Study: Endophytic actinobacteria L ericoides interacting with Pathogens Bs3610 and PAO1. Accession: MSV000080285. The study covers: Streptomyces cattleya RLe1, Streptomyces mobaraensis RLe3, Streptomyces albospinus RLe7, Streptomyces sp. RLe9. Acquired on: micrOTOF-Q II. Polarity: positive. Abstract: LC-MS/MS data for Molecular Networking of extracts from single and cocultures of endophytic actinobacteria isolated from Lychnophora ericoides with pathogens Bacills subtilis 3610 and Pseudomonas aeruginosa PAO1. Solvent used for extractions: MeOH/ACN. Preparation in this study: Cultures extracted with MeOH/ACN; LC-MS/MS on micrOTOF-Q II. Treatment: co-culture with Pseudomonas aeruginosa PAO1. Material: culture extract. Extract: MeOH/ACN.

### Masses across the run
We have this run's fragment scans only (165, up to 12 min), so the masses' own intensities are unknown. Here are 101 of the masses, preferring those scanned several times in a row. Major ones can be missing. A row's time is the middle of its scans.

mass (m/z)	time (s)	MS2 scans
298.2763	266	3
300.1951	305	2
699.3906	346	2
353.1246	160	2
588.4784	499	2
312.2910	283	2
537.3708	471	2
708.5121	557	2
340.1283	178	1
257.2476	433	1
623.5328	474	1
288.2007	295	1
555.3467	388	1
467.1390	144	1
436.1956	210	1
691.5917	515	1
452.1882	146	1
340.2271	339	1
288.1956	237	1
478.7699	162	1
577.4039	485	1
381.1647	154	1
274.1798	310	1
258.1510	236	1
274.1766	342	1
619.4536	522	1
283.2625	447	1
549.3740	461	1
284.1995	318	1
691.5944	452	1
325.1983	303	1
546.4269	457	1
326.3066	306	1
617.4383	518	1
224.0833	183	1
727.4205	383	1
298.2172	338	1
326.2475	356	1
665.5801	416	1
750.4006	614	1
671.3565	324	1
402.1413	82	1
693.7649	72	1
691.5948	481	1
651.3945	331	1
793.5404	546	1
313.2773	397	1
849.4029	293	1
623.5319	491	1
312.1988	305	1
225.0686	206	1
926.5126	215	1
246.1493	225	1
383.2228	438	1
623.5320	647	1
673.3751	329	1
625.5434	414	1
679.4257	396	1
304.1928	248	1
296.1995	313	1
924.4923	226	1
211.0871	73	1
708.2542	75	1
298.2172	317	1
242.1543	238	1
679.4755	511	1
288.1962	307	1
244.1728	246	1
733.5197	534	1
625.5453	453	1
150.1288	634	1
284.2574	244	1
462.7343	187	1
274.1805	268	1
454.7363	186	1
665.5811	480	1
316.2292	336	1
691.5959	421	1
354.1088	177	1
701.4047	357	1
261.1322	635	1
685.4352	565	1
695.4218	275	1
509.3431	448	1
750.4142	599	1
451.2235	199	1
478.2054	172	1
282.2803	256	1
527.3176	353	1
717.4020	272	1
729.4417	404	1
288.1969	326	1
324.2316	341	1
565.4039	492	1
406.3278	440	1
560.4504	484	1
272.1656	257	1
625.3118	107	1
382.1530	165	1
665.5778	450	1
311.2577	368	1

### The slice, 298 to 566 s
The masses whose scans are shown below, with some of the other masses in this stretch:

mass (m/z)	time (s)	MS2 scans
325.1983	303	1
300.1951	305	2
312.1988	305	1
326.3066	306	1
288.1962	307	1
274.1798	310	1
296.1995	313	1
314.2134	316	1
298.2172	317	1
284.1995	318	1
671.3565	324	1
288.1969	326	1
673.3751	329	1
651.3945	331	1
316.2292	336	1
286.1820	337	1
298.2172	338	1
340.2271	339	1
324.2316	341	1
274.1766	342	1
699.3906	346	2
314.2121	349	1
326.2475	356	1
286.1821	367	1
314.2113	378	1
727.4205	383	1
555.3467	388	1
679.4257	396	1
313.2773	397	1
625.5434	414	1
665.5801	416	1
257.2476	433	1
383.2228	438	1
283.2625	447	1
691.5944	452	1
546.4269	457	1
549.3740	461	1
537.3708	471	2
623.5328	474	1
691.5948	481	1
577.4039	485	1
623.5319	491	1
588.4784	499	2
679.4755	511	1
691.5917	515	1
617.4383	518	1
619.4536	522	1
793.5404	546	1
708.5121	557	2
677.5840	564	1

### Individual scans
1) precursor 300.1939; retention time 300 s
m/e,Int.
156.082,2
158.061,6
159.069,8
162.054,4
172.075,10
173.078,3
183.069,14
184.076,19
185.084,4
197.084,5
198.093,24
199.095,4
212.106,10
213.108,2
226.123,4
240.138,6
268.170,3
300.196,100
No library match. Candidate ion formulas, none certain: C19H26NO2+, score 0.23. Losses from the precursor: CH4O to 268.170.

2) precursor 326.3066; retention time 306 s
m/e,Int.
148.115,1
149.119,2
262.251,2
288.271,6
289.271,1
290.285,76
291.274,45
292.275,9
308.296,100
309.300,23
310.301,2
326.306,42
C20H40NO2+; most likely C20H39NO2 as [M+H]+. No structure assigned. Confidence 0.91.
Ranked candidates for C20H39NO2 [M+H]+: 2-amino-1-hydroxyicos-11-en-3-one, CCCCCCCCC=CCCCCCCCC(=O)C(N)CO: 0.07 | CCCCCCCCCCCC1CC(O)CC2(CCCCN2)O1 (in silico): 0.03 | other: 0.90
Peak formulas, by exact mass: 326.306 precursor | 308.296 C20H38NO+ | 290.285 C20H36N+

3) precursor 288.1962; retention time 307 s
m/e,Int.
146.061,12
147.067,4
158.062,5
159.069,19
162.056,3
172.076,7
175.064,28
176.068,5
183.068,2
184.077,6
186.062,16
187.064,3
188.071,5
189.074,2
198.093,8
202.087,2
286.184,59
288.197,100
The ion is C18H26NO2+.

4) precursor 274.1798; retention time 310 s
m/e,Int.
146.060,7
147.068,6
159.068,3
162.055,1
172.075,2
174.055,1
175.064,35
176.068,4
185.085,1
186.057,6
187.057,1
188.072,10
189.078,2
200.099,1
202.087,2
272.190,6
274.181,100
C17H24NO2+; most likely C17H23NO2 as [M+H]+. No structure assigned. Confidence 0.97. Likely class: Quinolines and derivatives.
Ranked candidates for C17H23NO2 [M+H]+: 3-hydroxy-2-octyl-1H-quinolin-4-one, CCCCCCCCc1nc2ccccc2c(O)c1O (in silico): 0.10 | CCCCCCCc1[nH]c2ccccc2c(=O)c1OC (in silico): 0.03 | other: 0.87
Peak formulas, by exact mass: 274.181 precursor | 202.087 C12H12NO2+ | 188.072 C11H10NO2+ | 172.075 C11H10NO+ | 146.060 C9H8NO+

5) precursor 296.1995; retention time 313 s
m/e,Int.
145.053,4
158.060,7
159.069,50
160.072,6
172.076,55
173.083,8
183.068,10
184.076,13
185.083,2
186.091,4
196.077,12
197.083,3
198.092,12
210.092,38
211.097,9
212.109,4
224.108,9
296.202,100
Best ion formula, uncertain: C20H26NO+. Confidence 0.81. Likely class: Quinolines and derivatives.
Peak formulas, by exact mass: 296.202 precursor | 224.108 C15H14NO+ | 212.109 C14H14NO+ | 210.092 C14H12NO+ | 198.092 C13H12NO+ | 196.077 C13H10NO+ | 186.091 C12H12NO+ | 184.076 C12H10NO+ | 172.076 C11H10NO+ | 158.060 C10H8NO+

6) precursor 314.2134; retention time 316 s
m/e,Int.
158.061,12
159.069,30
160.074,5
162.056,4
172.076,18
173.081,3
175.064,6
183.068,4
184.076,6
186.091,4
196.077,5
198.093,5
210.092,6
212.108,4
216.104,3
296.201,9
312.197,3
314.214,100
Level 3: related to the [M+H]+ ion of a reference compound, CCCCCC=CCc1c(C)c(O)c2ccccc2[n+]1[O-], with +C2H4 (+28.0313 Da). 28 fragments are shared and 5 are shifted. Formula C20H27NO2, [M+H]+. The scaffold is a hypothesis.
Peak formulas, by exact mass: 314.214 precursor | 296.201 C20H26NO+ | 216.104 C13H14NO2+ | 212.108 C14H14NO+ | 198.093 C13H12NO+ | 186.091 C12H12NO+ | 184.076 C12H10NO+ | 172.076 C11H10NO+ | 162.056 C9H8NO2+ | 158.061 C10H8NO+

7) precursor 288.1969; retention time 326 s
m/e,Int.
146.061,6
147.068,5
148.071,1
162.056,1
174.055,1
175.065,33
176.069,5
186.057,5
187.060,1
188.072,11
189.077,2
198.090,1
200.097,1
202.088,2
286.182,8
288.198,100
The ion is C18H26NO2+. Confidence 0.99. Likely class: Quinolines and derivatives.
Peak formulas, by exact mass: 288.198 precursor | 202.088 C12H12NO2+ | 188.072 C11H10NO2+ | 146.061 C9H8NO+

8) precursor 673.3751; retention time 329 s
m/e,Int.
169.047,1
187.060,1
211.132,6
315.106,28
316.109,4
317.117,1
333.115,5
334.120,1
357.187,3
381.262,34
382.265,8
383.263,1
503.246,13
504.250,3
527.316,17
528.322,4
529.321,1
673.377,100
[M+Na]+ of C32H58O13; a weak lead is Rha-Rha-C10-C10, CCCCCCCC(CC(=O)O)OC(=O)CC(CCCCCCC)OC1OC(C)C(O)C(O)C1OC1OC(C)C(O)C(O)C1O or something close to it. Confidence 0.67. Likely class: Fatty Acyls.
Peak formulas, by exact mass: 673.377 precursor | 503.246 C22H40NaO11+ | 381.262 C20H38NaO5+

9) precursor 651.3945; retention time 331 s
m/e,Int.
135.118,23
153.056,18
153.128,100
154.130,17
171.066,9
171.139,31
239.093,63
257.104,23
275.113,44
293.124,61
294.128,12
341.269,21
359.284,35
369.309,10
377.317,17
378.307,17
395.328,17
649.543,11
Appears at about the same time as scan 8, and the two masses fit one molecule, C32H58O13, as [M+Na]+ there and [M+H]+ here. So this ion is probably C32H59O13+.
Ranked candidates for C32H58O13 [M+H]+: Rha-Rha-C10-C10, CCCCCCCC(CC(=O)O)OC(=O)CC(CCCCCCC)OC1OC(C)C(O)C(O)C1OC1OC(C)C(O)C(O)C1O: 0.49 | CCCCCCCC(CC(=O)O)OC(=O)CC(CCCCCCC)OC1OC(C)C(O)C(OC2OC(C)C(O)C(O)C2O)C1O: 0.08 | other: 0.43
Peak formulas, by exact mass: 341.269 C20H37O4+ | 293.124 C12H21O8+ | 275.113 C12H19O7+ | 257.104 C12H17O6+ | 239.093 C12H15O5+ | 171.139 C10H19O2+ | 171.066 C8H11O4+ | 153.128 C10H17O+ | 153.056 C8H9O3+ | 135.118 C10H15+

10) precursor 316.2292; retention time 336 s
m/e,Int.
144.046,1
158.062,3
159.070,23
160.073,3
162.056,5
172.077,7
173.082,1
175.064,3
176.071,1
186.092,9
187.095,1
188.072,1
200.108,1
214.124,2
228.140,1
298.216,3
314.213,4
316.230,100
C20H30NO2+; most likely C20H29NO2 as [M+H]+. No structure assigned. Confidence 0.98. Likely class: Quinolines and derivatives.
Ranked candidates for C20H29NO2 [M+H]+: 1-hydroxy-2-undecylquinolin-4-one, CCCCCCCCCCCc1cc(=O)c2ccccc2n1O: 0.47 | other: 0.53
Peak formulas, by exact mass: 316.230 precursor | 298.216 C20H28NO+ | 214.124 C14H16NO+ | 200.108 C13H14NO+ | 188.072 C11H10NO2+ | 186.092 C12H12NO+ | 176.071 C10H10NO2+ | 172.077 C11H10NO+ | 162.056 C9H8NO2+ | 158.062 C10H8NO+

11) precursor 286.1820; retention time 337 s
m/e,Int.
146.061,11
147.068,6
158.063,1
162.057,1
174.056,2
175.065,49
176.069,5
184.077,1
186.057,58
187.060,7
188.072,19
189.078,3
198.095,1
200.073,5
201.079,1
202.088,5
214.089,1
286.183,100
C18H24NO2+; most likely C18H23NO2 as [M+H]+. No structure assigned. Confidence 0.97. Likely class: Quinolines and derivatives.
Peak formulas, by exact mass: 286.183 precursor | 202.088 C12H12NO2+ | 200.073 C12H10NO2+ | 188.072 C11H10NO2+ | 186.057 C11H8NO2+ | 146.061 C9H8NO+

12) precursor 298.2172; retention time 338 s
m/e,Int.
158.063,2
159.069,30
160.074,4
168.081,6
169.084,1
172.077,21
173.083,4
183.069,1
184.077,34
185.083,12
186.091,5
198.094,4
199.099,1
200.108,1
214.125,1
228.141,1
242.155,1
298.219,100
Appears at about the same time as scan 10, and the two masses fit one molecule, C20H29NO2, as [M+H]+ there and [M+H-H2O]+ here. From this scan alone: [M+H]+ of C20H27NO; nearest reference C(=CCCCCCCCC)Cc1cc(=O)c2ccccc2[nH]1, or a close isomer. The spectrum does not place double bonds or branches.
Peak formulas, by exact mass: 298.219 precursor | 228.141 C15H18NO+ | 214.125 C14H16NO+ | 200.108 C13H14NO+ | 198.094 C13H12NO+ | 186.091 C12H12NO+ | 184.077 C12H10NO+ | 172.077 C11H10NO+

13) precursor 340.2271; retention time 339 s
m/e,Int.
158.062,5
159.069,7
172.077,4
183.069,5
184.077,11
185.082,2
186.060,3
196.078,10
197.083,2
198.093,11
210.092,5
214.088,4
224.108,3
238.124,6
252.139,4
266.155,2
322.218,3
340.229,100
Best formula C22H29NO2 as [M+H]+; not identified further.
Peak formulas, by exact mass: 340.229 precursor | 322.218 C22H28NO+ | 266.155 C18H20NO+ | 252.139 C17H18NO+ | 238.124 C16H16NO+ | 224.108 C15H14NO+ | 214.088 C13H12NO2+ | 210.092 C14H12NO+ | 198.093 C13H12NO+ | 196.078 C13H10NO+ | 184.077 C12H10NO+ | 172.077 C11H10NO+ | 158.062 C10H8NO+

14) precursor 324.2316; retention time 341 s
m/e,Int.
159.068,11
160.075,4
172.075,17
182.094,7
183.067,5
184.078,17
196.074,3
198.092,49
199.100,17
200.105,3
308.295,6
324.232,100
The ion is C22H30NO+. Confidence 1.00. Likely class: Quinolines and derivatives.
Peak formulas, by exact mass: 324.232 precursor | 198.092 C13H12NO+ | 184.078 C12H10NO+ | 172.075 C11H10NO+ | 160.075 C10H10NO+

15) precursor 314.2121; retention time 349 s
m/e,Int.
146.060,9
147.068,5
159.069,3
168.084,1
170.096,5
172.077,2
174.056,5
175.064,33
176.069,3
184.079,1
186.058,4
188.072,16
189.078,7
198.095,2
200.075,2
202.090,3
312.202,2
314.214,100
C20H28NO2+; most likely C20H27NO2 as [M+H]+. No structure assigned. Confidence 0.96. Likely class: Quinolines and derivatives.
Ranked candidates for C20H27NO2 [M+H]+: 1-hydroxy-2-[(Z)-undec-4-enyl]quinolin-4-one, CCCCCCC=CCCCc1cc(=O)c2ccccc2n1O: 0.17 | CCCCCCC=CCCCc1[nH]c2ccccc2c(=O)c1O (in silico): 0.03 | other: 0.80
Peak formulas, by exact mass: 314.214 precursor | 188.072 C11H10NO2+ | 174.056 C10H8NO2+ | 172.077 C11H10NO+ | 170.096 C12H12N+ | 146.060 C9H8NO+

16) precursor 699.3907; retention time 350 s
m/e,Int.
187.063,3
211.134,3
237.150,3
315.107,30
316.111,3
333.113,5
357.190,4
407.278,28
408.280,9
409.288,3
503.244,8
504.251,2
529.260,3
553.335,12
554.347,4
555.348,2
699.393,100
C34H60NaO13+; most likely C34H60O13 as [M+Na]+. No structure assigned. Confidence 0.98. Likely class: Fatty Acyls.
Ranked candidates for C34H60O13 [M+Na]+: CCCCCCCC=CC(CC(=O)O)OC(=O)CC(CCCCCCC)OC1OC(C)C(O)C(O)C1OC1OC(C)C(O)C(O)C1O (in silico): 0.12 | other: 0.88
Peak formulas, by exact mass: 699.393 precursor | 553.335 C28H50NaO9+ | 529.260 C24H42NaO11+ | 237.150 C14H21O3+ | 211.134 C12H19O3+

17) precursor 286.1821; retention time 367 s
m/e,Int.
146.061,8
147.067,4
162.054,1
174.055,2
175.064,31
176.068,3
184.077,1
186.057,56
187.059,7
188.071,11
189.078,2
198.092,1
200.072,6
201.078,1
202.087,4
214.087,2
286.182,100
C18H24NO2+; most likely C18H23NO2 as [M+H]+. No structure assigned. Confidence 0.97. Likely class: Quinolines and derivatives.
Peak formulas, by exact mass: 286.182 precursor | 202.087 C12H12NO2+ | 200.072 C12H10NO2+ | 188.071 C11H10NO2+ | 186.057 C11H8NO2+ | 174.055 C10H8NO2+ | 146.061 C9H8NO+

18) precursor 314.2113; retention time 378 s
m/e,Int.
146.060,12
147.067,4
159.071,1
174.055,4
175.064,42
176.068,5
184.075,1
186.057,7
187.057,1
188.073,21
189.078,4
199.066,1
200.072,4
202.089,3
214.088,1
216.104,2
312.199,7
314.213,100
C20H28NO2+; most likely C20H27NO2 as [M+H]+. No structure assigned. Confidence 0.92. Likely class: Quinolines and derivatives.
Ranked candidates for C20H27NO2 [M+H]+: CCCCCCCCCC=Cc1cc(=O)c2ccccc2n1O (in silico): 0.15 | other: 0.85
Peak formulas, by exact mass: 314.213 precursor | 216.104 C13H14NO2+ | 202.089 C12H12NO2+ | 200.072 C12H10NO2+ | 188.073 C11H10NO2+ | 186.057 C11H8NO2+ | 174.055 C10H8NO2+ | 146.060 C9H8NO+

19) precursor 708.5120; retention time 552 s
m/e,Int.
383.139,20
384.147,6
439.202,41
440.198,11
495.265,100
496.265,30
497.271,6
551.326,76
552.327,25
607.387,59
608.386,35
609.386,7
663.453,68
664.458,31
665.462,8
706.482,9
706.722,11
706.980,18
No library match. Candidate ion formulas, none certain: C37H76NO7P2+, score 0.13. Losses from the precursor: C2H7N to 663.453.

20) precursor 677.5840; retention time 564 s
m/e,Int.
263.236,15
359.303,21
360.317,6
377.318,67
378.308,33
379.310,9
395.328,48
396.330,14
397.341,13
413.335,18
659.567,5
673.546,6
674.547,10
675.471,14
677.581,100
[M+H]+ of C41H76N2O5; a weak lead is CCCCCCCCC=CCCCCCCCC(=O)OC(C=CCCCCCCCC)CCCCCCC(=O)NC(CCCN)C(=O)O or something close to it. Confidence 0.52.
Ranked candidates for C41H76N2O5 [M+H]+: CCCCCCCCC=CCCCCCCCC(=O)OC(C=CCCCCCCCC)CCCCCCC(=O)NC(CCCN)C(=O)O: 0.24 | other: 0.76
Peak formulas, by exact mass: 677.581 precursor | 397.341 C23H45N2O3+ | 395.328 C23H43N2O3+ | 377.318 C23H41N2O2+ | 263.236 C13H31N2O3+

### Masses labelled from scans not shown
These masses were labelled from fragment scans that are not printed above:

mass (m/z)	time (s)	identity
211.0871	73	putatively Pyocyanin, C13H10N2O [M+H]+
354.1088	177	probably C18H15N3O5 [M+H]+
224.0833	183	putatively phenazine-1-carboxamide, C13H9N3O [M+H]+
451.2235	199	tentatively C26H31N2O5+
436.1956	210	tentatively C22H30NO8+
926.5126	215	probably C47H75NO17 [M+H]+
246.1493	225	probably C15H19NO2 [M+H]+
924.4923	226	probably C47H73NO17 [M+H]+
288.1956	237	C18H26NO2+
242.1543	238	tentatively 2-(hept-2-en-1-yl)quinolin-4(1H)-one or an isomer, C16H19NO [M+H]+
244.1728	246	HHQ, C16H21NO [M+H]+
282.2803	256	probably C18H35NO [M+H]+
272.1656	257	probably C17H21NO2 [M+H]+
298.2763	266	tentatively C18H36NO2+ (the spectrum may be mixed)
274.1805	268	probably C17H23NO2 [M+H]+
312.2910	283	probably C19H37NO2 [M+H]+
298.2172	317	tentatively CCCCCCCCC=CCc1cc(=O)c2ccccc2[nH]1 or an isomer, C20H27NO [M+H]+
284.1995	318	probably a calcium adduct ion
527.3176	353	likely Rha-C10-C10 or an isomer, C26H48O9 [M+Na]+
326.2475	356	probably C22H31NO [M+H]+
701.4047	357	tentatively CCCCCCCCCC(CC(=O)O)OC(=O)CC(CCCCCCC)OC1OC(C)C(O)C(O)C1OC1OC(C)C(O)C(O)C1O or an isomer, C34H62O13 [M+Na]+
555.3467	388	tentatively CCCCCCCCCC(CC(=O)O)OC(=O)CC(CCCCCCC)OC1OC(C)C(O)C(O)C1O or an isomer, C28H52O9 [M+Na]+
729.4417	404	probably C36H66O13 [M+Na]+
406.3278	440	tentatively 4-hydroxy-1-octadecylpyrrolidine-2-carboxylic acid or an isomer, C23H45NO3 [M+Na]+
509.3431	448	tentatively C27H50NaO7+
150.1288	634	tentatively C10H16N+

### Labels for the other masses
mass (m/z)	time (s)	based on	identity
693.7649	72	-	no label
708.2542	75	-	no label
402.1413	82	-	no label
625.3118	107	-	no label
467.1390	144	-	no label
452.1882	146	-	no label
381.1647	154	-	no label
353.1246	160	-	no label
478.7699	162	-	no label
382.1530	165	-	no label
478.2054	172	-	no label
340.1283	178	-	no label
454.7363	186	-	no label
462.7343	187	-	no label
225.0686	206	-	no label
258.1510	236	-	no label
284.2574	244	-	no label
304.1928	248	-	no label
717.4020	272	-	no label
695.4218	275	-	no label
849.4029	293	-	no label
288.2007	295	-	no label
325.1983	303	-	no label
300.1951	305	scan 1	no label
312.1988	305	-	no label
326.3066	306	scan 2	probably C20H39NO2 [M+H]+
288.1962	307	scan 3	probably C18H26NO2+
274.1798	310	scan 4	probably C17H23NO2 [M+H]+
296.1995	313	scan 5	tentatively C20H26NO+
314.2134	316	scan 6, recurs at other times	probably C20H27NO2 [M+H]+ (perhaps background, or a peak's tail)
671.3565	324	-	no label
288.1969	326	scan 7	C18H26NO2+
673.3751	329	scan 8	tentatively Rha-Rha-C10-C10 or an isomer, C32H58O13 [M+Na]+
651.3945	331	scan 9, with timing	probably [M+H]+ of the molecule that gives 673.3751 (tentatively Rha-Rha-C10-C10 or an isomer)
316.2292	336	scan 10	probably C20H29NO2 [M+H]+
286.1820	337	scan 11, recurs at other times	probably C18H23NO2 [M+H]+ (perhaps background, or a peak's tail)
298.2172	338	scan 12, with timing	tentatively CCCCCCCCC=CCc1cc(=O)c2ccccc2[nH]1 or an isomer, C20H27NO [M+H]+, though it may just be [M+H-H2O]+ of the molecule that gives 316.2292 (C20H29NO2)
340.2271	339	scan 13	probably C22H29NO2 [M+H]+
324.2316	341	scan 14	C22H30NO+
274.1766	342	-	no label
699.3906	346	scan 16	probably C34H60O13 [M+Na]+
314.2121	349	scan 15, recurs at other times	probably C20H27NO2 [M+H]+ (perhaps background, or a peak's tail)
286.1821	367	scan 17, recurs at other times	probably C18H23NO2 [M+H]+ (perhaps background, or a peak's tail)
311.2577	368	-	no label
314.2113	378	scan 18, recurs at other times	probably C20H27NO2 [M+H]+ (perhaps background, or a peak's tail)
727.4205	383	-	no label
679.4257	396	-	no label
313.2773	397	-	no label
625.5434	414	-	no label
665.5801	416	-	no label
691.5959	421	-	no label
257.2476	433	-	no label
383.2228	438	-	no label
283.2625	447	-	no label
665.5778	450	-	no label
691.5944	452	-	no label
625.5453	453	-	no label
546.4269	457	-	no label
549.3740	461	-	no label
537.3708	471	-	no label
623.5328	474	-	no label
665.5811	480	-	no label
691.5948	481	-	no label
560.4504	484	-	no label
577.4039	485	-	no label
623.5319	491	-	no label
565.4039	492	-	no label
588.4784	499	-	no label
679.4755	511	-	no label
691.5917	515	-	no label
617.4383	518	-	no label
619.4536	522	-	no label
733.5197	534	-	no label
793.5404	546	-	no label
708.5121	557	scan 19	no label
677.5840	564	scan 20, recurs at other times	tentatively CCCCCCCCC=CCCCCCCCC(=O)OC(C=CCCCCCCCC)CCCCCCC(=O)NC(CCCN)C(=O)O or an isomer, C41H76N2O5 [M+H]+ (perhaps background, or a peak's tail)
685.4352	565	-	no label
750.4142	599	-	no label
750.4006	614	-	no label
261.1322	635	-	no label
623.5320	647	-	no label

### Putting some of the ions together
- At 329 s, 2 masses probably come from one molecule, tentatively Rha-Rha-C10-C10 or an isomer (C32H58O13): 673.3751 [M+Na]+ and 651.3945 [M+H]+.